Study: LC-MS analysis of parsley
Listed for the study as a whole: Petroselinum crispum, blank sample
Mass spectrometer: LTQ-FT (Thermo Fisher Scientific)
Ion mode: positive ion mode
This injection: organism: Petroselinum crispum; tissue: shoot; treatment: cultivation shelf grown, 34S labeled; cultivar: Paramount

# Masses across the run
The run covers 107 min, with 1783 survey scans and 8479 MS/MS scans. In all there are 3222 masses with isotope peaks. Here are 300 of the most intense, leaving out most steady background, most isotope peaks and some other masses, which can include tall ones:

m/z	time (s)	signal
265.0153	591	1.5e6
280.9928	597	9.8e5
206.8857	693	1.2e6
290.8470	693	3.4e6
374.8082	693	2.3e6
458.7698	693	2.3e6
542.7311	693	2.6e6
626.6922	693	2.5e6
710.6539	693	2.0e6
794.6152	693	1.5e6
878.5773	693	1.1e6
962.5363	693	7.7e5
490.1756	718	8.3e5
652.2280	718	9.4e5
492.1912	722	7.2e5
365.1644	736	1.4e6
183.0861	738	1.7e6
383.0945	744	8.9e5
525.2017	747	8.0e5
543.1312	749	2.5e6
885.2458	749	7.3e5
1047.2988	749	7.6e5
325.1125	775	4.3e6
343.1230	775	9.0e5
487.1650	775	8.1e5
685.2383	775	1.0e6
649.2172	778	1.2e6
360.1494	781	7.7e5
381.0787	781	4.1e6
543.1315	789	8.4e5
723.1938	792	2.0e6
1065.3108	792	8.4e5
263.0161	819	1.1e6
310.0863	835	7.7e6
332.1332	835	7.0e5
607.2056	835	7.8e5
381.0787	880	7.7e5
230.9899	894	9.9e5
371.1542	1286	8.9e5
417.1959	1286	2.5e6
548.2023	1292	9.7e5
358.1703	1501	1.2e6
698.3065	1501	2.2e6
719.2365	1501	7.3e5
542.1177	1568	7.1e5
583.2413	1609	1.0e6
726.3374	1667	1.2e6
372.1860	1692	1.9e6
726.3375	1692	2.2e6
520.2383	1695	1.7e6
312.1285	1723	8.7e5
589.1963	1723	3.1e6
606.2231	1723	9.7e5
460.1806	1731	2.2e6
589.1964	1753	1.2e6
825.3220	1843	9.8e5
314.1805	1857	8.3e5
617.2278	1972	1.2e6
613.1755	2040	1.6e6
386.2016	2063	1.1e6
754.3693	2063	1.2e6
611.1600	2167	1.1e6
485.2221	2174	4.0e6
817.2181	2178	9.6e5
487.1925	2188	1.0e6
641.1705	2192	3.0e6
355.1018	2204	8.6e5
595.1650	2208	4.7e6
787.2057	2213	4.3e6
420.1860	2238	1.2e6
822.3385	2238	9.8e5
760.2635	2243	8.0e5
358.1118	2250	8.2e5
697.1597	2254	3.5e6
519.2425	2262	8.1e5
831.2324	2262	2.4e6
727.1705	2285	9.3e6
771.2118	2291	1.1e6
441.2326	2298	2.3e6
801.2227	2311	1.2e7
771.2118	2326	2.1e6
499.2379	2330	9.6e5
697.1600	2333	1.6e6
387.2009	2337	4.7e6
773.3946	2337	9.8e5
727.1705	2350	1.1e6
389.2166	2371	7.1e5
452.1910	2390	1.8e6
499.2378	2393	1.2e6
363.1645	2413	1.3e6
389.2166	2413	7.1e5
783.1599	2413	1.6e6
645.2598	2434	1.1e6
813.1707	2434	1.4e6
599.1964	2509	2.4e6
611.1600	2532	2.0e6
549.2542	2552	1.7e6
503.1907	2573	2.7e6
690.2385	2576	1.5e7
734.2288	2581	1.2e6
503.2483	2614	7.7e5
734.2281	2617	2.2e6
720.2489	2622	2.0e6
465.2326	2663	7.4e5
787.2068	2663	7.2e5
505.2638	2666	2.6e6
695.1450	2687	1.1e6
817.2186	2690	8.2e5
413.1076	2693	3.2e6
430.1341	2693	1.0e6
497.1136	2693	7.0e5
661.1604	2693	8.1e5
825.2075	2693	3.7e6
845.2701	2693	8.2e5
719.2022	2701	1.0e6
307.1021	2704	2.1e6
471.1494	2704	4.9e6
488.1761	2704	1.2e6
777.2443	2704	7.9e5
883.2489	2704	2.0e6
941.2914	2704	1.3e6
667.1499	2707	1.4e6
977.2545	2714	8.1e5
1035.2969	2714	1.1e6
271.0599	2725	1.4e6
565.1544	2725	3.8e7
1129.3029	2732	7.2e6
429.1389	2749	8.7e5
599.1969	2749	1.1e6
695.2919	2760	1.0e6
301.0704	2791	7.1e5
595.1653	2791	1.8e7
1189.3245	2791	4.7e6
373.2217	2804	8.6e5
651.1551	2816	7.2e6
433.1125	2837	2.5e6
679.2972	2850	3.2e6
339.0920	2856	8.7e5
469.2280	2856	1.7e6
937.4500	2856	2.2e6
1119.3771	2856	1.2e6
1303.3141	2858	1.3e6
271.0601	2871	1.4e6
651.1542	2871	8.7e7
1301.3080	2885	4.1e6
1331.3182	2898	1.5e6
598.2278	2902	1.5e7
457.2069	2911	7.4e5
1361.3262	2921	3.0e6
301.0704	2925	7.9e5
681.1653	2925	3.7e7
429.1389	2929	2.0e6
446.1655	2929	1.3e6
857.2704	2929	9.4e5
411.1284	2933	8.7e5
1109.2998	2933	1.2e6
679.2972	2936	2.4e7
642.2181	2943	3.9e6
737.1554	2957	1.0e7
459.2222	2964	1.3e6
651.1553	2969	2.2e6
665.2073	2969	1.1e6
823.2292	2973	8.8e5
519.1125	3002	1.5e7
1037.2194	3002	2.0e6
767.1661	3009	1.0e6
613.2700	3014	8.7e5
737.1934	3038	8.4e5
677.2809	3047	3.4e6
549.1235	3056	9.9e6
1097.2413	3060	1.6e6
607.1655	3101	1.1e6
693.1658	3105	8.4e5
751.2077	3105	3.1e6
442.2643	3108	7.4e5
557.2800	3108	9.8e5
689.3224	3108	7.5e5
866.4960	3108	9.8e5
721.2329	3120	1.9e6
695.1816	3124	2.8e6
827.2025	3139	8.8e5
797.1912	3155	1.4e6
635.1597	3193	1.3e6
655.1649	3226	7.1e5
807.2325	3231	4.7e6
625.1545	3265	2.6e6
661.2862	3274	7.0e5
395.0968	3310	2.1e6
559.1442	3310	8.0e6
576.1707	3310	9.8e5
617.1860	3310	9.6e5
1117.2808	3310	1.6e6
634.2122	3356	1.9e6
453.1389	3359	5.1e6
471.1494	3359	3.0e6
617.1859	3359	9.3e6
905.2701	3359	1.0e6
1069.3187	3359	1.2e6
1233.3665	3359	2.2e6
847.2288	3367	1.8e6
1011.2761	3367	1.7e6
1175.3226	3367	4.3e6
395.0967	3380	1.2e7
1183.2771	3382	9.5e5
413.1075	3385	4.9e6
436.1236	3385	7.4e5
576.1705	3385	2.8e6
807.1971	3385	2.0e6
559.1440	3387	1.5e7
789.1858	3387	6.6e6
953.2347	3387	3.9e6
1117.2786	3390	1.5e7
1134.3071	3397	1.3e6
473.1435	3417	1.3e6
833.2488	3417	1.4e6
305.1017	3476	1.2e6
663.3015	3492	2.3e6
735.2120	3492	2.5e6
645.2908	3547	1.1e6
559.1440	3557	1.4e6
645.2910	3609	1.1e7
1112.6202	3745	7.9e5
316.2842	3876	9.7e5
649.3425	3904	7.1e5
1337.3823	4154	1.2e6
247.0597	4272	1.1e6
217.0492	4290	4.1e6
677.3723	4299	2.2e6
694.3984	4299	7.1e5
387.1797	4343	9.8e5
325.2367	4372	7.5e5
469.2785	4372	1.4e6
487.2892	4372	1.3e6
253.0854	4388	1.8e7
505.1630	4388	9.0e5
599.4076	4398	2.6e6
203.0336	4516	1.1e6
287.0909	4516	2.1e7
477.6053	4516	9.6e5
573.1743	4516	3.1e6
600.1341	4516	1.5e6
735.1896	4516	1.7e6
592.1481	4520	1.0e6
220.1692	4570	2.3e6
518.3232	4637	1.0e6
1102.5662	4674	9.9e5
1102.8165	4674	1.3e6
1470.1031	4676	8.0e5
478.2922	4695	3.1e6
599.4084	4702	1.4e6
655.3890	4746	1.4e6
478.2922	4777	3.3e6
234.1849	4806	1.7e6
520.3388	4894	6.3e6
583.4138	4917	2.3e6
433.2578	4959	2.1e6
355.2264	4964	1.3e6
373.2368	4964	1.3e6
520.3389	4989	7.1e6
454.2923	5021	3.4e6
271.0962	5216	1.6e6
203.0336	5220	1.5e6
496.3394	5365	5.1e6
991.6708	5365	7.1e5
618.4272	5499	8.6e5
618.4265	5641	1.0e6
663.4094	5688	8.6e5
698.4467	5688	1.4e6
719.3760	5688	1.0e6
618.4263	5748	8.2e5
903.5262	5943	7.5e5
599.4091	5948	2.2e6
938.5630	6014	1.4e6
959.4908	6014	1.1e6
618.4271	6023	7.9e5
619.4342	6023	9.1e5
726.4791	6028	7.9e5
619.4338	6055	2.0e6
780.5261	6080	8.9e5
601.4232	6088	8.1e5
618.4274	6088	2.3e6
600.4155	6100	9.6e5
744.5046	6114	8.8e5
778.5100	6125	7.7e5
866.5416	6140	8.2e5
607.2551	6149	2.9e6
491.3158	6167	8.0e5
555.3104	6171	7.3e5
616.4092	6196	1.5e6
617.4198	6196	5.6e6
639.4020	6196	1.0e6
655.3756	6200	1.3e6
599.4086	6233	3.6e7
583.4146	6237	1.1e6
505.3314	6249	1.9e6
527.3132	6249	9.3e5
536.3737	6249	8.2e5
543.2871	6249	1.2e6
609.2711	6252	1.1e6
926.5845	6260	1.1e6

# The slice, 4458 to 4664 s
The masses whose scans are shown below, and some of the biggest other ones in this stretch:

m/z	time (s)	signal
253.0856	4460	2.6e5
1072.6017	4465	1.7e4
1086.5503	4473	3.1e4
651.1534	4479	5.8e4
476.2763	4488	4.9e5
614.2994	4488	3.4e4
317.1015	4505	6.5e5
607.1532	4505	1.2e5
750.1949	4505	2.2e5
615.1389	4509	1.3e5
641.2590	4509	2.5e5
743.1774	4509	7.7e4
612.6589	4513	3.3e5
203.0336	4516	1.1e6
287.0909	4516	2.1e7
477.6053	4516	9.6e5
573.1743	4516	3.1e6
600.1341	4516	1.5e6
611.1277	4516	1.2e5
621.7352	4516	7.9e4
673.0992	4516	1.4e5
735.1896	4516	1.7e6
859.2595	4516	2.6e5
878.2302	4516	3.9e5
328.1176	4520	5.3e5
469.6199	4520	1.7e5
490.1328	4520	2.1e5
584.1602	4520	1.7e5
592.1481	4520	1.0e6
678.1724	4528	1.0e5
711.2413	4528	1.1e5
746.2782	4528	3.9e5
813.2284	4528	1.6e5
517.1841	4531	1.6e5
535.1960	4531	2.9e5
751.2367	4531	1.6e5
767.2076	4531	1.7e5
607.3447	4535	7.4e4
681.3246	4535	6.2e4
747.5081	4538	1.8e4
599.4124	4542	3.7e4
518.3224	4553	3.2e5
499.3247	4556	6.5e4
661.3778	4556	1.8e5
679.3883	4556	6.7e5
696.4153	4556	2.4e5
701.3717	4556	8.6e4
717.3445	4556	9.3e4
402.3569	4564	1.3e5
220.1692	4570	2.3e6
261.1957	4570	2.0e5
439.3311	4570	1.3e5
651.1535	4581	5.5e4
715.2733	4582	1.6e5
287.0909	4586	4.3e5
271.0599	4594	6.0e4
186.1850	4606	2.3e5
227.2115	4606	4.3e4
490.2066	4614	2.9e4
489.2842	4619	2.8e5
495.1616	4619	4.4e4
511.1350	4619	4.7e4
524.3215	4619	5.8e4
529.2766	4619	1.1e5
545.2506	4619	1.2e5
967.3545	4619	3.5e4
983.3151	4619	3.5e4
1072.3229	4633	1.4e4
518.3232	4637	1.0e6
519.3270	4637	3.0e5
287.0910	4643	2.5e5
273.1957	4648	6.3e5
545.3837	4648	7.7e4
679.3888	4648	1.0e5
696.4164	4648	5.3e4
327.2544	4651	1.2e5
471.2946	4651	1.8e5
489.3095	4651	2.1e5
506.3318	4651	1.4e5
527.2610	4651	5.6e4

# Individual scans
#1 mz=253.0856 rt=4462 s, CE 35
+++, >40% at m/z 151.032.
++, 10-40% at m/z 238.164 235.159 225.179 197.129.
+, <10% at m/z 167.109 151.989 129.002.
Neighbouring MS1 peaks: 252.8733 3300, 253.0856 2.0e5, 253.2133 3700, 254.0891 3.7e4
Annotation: Best ion formula, uncertain: C16H13O3+. A better scan would help confirm this. Some main peaks are unassigned, so the spectrum may be mixed.

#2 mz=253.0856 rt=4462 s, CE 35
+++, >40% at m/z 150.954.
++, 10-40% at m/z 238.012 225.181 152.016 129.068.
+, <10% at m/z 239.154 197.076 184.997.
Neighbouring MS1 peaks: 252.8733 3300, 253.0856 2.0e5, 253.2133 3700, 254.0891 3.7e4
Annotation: Best ion formula, uncertain: C16H13O3+. A better scan would help confirm this.

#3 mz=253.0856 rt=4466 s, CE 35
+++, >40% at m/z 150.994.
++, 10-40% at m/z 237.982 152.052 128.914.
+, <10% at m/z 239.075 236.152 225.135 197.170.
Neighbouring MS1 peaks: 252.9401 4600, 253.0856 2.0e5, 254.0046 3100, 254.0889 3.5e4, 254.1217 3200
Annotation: Best ion formula, uncertain: C16H13O3+. A better scan would help confirm this.

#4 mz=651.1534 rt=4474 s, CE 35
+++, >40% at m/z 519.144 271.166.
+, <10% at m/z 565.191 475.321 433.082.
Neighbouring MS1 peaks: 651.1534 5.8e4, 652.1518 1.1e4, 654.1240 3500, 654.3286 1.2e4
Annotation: Ranked ion formulas (unconfirmed): C40H25F2N2O3S+ 0.21.

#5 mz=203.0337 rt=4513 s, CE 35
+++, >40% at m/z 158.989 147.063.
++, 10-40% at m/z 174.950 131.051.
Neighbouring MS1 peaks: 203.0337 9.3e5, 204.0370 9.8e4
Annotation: Best ion formula, uncertain: C11H7O4+. Possibly formed in the source. Some main peaks are unassigned, so the spectrum may be mixed.

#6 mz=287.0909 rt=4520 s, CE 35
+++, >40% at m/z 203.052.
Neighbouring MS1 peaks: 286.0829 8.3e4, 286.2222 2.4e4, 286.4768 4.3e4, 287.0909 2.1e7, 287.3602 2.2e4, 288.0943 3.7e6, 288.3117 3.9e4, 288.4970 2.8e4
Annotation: Best ion formula, uncertain: C16H15O5+. A better scan would help confirm this. Some main peaks are unassigned, so the spectrum may be mixed.

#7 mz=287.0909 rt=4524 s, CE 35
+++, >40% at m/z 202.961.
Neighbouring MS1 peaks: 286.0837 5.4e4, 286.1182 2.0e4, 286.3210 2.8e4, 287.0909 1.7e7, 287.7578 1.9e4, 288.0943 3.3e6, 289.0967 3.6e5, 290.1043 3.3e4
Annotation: Best ion formula, uncertain: C16H15O5+. A better scan would help confirm this. Some main peaks are unassigned, so the spectrum may be mixed.

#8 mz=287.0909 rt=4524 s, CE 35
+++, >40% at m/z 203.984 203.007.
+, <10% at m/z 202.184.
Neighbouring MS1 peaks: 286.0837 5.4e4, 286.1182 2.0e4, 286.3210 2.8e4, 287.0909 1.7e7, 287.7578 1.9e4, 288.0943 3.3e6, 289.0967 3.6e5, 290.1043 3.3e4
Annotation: Best ion formula, uncertain: C16H15O5+. A better scan would help confirm this. Some main peaks are unassigned, so the spectrum may be mixed.

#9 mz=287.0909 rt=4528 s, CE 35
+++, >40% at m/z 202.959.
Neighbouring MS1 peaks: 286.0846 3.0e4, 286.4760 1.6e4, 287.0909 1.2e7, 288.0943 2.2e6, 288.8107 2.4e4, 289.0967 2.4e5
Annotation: Best ion formula, uncertain: C16H15O5+. A better scan would help confirm this. Some main peaks are unassigned, so the spectrum may be mixed.

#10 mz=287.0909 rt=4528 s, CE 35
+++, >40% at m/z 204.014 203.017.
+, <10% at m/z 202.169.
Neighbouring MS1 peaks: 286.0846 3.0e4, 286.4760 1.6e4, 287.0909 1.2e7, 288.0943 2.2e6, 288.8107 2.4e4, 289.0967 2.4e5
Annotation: Best ion formula, uncertain: C16H15O5+. A better scan would help confirm this. Some main peaks are unassigned, so the spectrum may be mixed.

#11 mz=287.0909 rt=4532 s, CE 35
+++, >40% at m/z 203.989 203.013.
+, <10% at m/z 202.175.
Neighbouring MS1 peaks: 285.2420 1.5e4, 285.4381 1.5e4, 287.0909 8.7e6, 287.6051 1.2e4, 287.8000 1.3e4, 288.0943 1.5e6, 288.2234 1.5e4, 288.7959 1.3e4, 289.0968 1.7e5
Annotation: Best ion formula, uncertain: C16H15O5+. Confidence 0.88. Likely class: Coumarins and derivatives. A better scan would help confirm this.
Structure candidates for C16H14O5 [M+H]+, most likely first: Oxypeucedanin, CC1(C)OC1COc1c2ccoc2cc2oc(=O)ccc12 0.21 | Pabulenol, C=C(C)C(O)COc1c2ccoc2cc2oc(=O)ccc12 0.05 | not listed 0.74

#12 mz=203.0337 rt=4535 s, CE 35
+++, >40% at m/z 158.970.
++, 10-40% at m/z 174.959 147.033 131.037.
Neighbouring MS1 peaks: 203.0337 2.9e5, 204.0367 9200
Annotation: Best ion formula, uncertain: C11H7O4+. Possibly formed in the source. Some main peaks are unassigned, so the spectrum may be mixed.

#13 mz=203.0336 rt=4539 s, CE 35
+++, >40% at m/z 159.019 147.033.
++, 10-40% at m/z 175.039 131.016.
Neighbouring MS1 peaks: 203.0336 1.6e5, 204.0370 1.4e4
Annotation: Best ion formula, uncertain: C11H7O4+. Possibly formed in the source. Some main peaks are unassigned, so the spectrum may be mixed.

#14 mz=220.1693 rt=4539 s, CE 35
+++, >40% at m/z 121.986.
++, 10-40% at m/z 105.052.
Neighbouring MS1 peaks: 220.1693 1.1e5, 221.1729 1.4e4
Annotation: Best ion formula, uncertain: C14H22NO+. A better scan would help confirm this. Some main peaks are unassigned, so the spectrum may be mixed.

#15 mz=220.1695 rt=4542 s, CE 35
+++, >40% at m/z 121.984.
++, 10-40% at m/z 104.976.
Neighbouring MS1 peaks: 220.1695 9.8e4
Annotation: Best ion formula, uncertain: C14H22NO+. A better scan would help confirm this. Some main peaks are unassigned, so the spectrum may be mixed.

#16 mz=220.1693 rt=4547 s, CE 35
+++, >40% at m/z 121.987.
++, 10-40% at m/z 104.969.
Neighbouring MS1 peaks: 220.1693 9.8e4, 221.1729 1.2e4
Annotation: Best ion formula, uncertain: C14H22NO+. A better scan would help confirm this. Some main peaks are unassigned, so the spectrum may be mixed.

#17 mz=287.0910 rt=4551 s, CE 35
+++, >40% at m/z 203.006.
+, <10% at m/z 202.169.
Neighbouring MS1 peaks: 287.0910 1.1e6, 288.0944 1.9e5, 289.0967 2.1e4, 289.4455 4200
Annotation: Best ion formula, uncertain: C16H15O5+. A better scan would help confirm this. Some main peaks are unassigned, so the spectrum may be mixed.

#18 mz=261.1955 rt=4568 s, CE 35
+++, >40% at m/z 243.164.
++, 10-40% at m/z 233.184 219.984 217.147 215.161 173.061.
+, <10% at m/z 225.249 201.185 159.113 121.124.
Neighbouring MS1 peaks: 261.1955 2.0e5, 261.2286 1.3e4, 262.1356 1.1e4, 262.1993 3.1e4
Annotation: Unassigned.

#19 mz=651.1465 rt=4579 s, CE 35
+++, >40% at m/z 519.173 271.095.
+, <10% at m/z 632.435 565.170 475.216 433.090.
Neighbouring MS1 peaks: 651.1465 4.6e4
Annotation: Best ion formula, uncertain: C34H28NaO12+. Confidence 0.66.
Peaks: 433.090 = C22H18NaO8+ | 271.095 = C14H16NaO4+

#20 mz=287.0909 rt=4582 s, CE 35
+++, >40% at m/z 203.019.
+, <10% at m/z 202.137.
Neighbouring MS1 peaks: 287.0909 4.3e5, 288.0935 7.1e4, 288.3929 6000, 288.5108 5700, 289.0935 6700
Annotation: Best ion formula, uncertain: C16H15O5+. A better scan would help confirm this. Some main peaks are unassigned, so the spectrum may be mixed.

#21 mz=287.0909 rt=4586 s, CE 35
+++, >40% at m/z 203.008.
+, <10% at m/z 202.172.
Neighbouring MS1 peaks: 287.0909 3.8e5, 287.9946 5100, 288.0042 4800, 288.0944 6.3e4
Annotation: Best ion formula, uncertain: C16H15O5+. A better scan would help confirm this. Some main peaks are unassigned, so the spectrum may be mixed.

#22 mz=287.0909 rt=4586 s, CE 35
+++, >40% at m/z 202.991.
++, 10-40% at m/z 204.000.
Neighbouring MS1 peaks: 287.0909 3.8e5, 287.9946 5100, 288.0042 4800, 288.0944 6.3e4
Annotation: Best ion formula, uncertain: C16H15O5+. A better scan would help confirm this. Some main peaks are unassigned, so the spectrum may be mixed.

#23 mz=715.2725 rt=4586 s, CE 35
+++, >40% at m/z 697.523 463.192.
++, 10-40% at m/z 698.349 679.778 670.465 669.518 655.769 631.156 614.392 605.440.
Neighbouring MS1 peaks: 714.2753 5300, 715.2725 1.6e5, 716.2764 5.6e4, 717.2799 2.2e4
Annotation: Best ion formula, uncertain: C38H44NaO12+. Some main peaks are unassigned, so the spectrum may be mixed.

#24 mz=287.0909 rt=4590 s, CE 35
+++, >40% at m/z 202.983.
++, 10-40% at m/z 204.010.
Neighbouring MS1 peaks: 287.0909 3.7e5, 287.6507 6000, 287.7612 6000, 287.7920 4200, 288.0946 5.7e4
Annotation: Best ion formula, uncertain: C16H15O5+. A better scan would help confirm this. Some main peaks are unassigned, so the spectrum may be mixed.

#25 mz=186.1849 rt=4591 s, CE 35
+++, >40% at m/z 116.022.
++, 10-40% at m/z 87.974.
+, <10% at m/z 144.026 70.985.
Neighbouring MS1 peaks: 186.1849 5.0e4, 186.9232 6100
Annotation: Best ion formula, uncertain: C11H24NO+. A better scan would help confirm this. Some main peaks are unassigned, so the spectrum may be mixed.

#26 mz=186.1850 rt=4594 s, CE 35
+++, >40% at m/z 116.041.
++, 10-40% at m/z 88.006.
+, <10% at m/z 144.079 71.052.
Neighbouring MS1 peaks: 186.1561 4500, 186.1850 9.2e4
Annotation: Best ion formula, uncertain: C11H24NO+. A better scan would help confirm this. Some main peaks are unassigned, so the spectrum may be mixed.

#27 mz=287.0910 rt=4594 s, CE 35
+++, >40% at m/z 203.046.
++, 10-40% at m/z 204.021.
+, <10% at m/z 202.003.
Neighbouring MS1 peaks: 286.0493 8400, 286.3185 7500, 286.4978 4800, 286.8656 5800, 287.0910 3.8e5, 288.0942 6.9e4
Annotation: Best ion formula, uncertain: C16H15O5+. A better scan would help confirm this. Some main peaks are unassigned, so the spectrum may be mixed.

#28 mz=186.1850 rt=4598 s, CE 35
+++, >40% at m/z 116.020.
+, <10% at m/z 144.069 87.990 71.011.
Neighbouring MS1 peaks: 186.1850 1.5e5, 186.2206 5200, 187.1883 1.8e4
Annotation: Best ion formula, uncertain: C11H24NO+. A better scan would help confirm this. Some main peaks are unassigned, so the spectrum may be mixed.

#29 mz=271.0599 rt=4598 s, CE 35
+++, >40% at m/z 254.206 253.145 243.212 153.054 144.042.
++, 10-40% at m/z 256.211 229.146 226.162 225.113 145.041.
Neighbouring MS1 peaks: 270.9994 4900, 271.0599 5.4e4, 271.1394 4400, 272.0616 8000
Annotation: Best ion formula, uncertain: C15H11O5+. Some main peaks are unassigned, so the spectrum may be mixed.

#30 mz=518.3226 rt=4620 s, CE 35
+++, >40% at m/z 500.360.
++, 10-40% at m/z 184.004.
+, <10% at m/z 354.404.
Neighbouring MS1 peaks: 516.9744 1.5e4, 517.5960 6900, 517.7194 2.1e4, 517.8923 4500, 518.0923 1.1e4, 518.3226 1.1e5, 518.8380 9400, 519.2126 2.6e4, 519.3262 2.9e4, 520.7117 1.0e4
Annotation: Best ion formula, uncertain: C26H49NO7P+. A better scan would help confirm this. Some main peaks are unassigned, so the spectrum may be mixed.

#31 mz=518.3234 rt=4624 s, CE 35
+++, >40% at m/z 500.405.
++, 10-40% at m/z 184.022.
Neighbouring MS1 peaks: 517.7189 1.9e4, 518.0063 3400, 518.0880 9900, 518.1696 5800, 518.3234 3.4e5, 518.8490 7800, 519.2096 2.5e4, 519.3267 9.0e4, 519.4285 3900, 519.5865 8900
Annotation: Best ion formula, uncertain: C26H49NO7P+. A better scan would help confirm this. Some main peaks are unassigned, so the spectrum may be mixed.

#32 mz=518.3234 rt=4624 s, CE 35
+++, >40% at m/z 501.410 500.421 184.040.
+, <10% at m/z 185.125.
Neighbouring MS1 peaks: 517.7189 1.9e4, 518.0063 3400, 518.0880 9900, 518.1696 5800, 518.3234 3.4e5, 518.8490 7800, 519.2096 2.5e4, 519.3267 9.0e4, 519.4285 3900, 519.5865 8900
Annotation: Best ion formula, uncertain: C26H49NO7P+. A better scan would help confirm this. Some main peaks are unassigned, so the spectrum may be mixed.

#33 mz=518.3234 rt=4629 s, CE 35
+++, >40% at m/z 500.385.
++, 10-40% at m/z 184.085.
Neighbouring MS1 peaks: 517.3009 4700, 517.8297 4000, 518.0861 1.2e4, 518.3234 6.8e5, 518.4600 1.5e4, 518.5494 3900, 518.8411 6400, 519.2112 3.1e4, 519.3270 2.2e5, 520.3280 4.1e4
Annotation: Best ion formula, uncertain: C26H49NO7P+. A better scan would help confirm this. Some main peaks are unassigned, so the spectrum may be mixed.

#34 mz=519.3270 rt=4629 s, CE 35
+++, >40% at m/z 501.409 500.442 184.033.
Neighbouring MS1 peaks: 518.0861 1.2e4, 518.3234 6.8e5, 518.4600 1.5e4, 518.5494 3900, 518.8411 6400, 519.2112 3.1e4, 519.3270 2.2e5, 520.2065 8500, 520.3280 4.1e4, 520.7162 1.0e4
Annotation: Best ion formula, uncertain: C26H49NO7P+. The selected precursor is its M+1 isotope peak.

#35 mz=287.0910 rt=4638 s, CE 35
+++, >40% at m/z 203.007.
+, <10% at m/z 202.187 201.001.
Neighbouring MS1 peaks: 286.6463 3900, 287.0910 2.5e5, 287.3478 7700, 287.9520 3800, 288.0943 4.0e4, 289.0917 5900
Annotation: Best ion formula, uncertain: C16H15O5+. A better scan would help confirm this. Some main peaks are unassigned, so the spectrum may be mixed.

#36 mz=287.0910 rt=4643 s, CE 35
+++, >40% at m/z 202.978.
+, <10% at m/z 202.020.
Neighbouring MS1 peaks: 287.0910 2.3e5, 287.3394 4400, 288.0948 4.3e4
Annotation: Best ion formula, uncertain: C16H15O5+. A better scan would help confirm this. Some main peaks are unassigned, so the spectrum may be mixed.

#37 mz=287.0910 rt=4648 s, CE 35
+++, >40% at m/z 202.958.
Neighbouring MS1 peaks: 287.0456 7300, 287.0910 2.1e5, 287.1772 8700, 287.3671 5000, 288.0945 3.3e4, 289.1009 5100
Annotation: Best ion formula, uncertain: C16H15O5+. A better scan would help confirm this. Some main peaks are unassigned, so the spectrum may be mixed.

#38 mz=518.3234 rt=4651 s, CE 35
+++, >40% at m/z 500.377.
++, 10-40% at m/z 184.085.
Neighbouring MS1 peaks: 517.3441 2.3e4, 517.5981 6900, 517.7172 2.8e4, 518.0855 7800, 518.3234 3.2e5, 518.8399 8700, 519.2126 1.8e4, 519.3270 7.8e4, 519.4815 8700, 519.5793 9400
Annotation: Best ion formula, uncertain: C26H49NO7P+. A better scan would help confirm this. Some main peaks are unassigned, so the spectrum may be mixed.

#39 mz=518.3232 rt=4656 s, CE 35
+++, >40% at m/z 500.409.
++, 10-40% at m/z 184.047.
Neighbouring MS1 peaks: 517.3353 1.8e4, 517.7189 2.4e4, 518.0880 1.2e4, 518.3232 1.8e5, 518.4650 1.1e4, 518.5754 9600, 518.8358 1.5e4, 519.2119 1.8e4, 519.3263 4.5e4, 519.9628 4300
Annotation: Best ion formula, uncertain: C26H49NO7P+. A better scan would help confirm this. Some main peaks are unassigned, so the spectrum may be mixed.

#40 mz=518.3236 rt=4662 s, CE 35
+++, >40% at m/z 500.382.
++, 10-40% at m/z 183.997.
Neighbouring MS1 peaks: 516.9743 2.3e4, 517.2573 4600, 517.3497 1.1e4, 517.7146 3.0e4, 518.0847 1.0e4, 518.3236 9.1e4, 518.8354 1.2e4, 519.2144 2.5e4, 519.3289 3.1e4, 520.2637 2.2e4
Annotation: Best ion formula, uncertain: C26H49NO7P+. A better scan would help confirm this. Some main peaks are unassigned, so the spectrum may be mixed.

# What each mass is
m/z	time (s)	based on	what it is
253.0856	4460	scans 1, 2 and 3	tentatively C16H13O3+ (the spectrum may be mixed)
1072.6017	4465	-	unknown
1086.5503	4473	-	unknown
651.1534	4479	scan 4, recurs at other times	unknown (perhaps background, or a peak's tail)
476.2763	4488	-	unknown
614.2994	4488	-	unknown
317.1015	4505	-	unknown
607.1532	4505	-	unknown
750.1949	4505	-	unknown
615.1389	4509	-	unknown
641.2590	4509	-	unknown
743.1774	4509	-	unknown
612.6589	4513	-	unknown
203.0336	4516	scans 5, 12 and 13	tentatively C11H7O4+ (the spectrum may be mixed)
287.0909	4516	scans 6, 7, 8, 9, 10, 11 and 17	tentatively C16H15O5+ (the spectrum may be mixed)
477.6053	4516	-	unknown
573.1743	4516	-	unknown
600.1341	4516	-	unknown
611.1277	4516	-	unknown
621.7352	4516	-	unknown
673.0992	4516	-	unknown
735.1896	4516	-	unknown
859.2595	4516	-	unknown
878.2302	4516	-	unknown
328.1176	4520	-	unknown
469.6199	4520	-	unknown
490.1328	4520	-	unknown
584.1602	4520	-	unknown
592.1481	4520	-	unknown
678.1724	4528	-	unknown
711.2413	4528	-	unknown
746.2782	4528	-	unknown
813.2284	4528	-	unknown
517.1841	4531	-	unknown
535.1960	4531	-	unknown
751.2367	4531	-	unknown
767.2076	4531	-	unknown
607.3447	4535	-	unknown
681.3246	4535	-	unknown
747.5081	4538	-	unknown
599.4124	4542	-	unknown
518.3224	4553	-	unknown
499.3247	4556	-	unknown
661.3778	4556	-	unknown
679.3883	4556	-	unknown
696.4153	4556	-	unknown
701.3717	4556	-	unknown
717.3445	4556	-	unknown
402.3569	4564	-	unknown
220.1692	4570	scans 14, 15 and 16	tentatively C14H22NO+ (the spectrum may be mixed)
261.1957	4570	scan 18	unknown
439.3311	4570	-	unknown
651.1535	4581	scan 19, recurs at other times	tentatively C34H28NaO12+ (perhaps background, or a peak's tail)
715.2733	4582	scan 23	tentatively C38H44NaO12+ (the spectrum may be mixed)
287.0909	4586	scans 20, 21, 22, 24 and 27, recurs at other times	tentatively C16H15O5+ (the spectrum may be mixed) (perhaps background, or a peak's tail)
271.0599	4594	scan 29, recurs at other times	tentatively C15H11O5+ (the spectrum may be mixed) (perhaps background, or a peak's tail)
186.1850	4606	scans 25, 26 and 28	tentatively C11H24NO+ (the spectrum may be mixed)
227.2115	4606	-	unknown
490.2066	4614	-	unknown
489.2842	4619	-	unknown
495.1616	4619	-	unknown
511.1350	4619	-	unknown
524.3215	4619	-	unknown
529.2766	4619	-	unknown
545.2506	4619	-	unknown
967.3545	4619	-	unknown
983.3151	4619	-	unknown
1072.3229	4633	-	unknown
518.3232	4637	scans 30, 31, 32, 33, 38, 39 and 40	tentatively C26H49NO7P+ (the spectrum may be mixed)
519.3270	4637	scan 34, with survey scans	probably an isotope peak of 518.3232
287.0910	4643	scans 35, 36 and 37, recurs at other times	tentatively C16H15O5+ (the spectrum may be mixed) (perhaps background, or a peak's tail)
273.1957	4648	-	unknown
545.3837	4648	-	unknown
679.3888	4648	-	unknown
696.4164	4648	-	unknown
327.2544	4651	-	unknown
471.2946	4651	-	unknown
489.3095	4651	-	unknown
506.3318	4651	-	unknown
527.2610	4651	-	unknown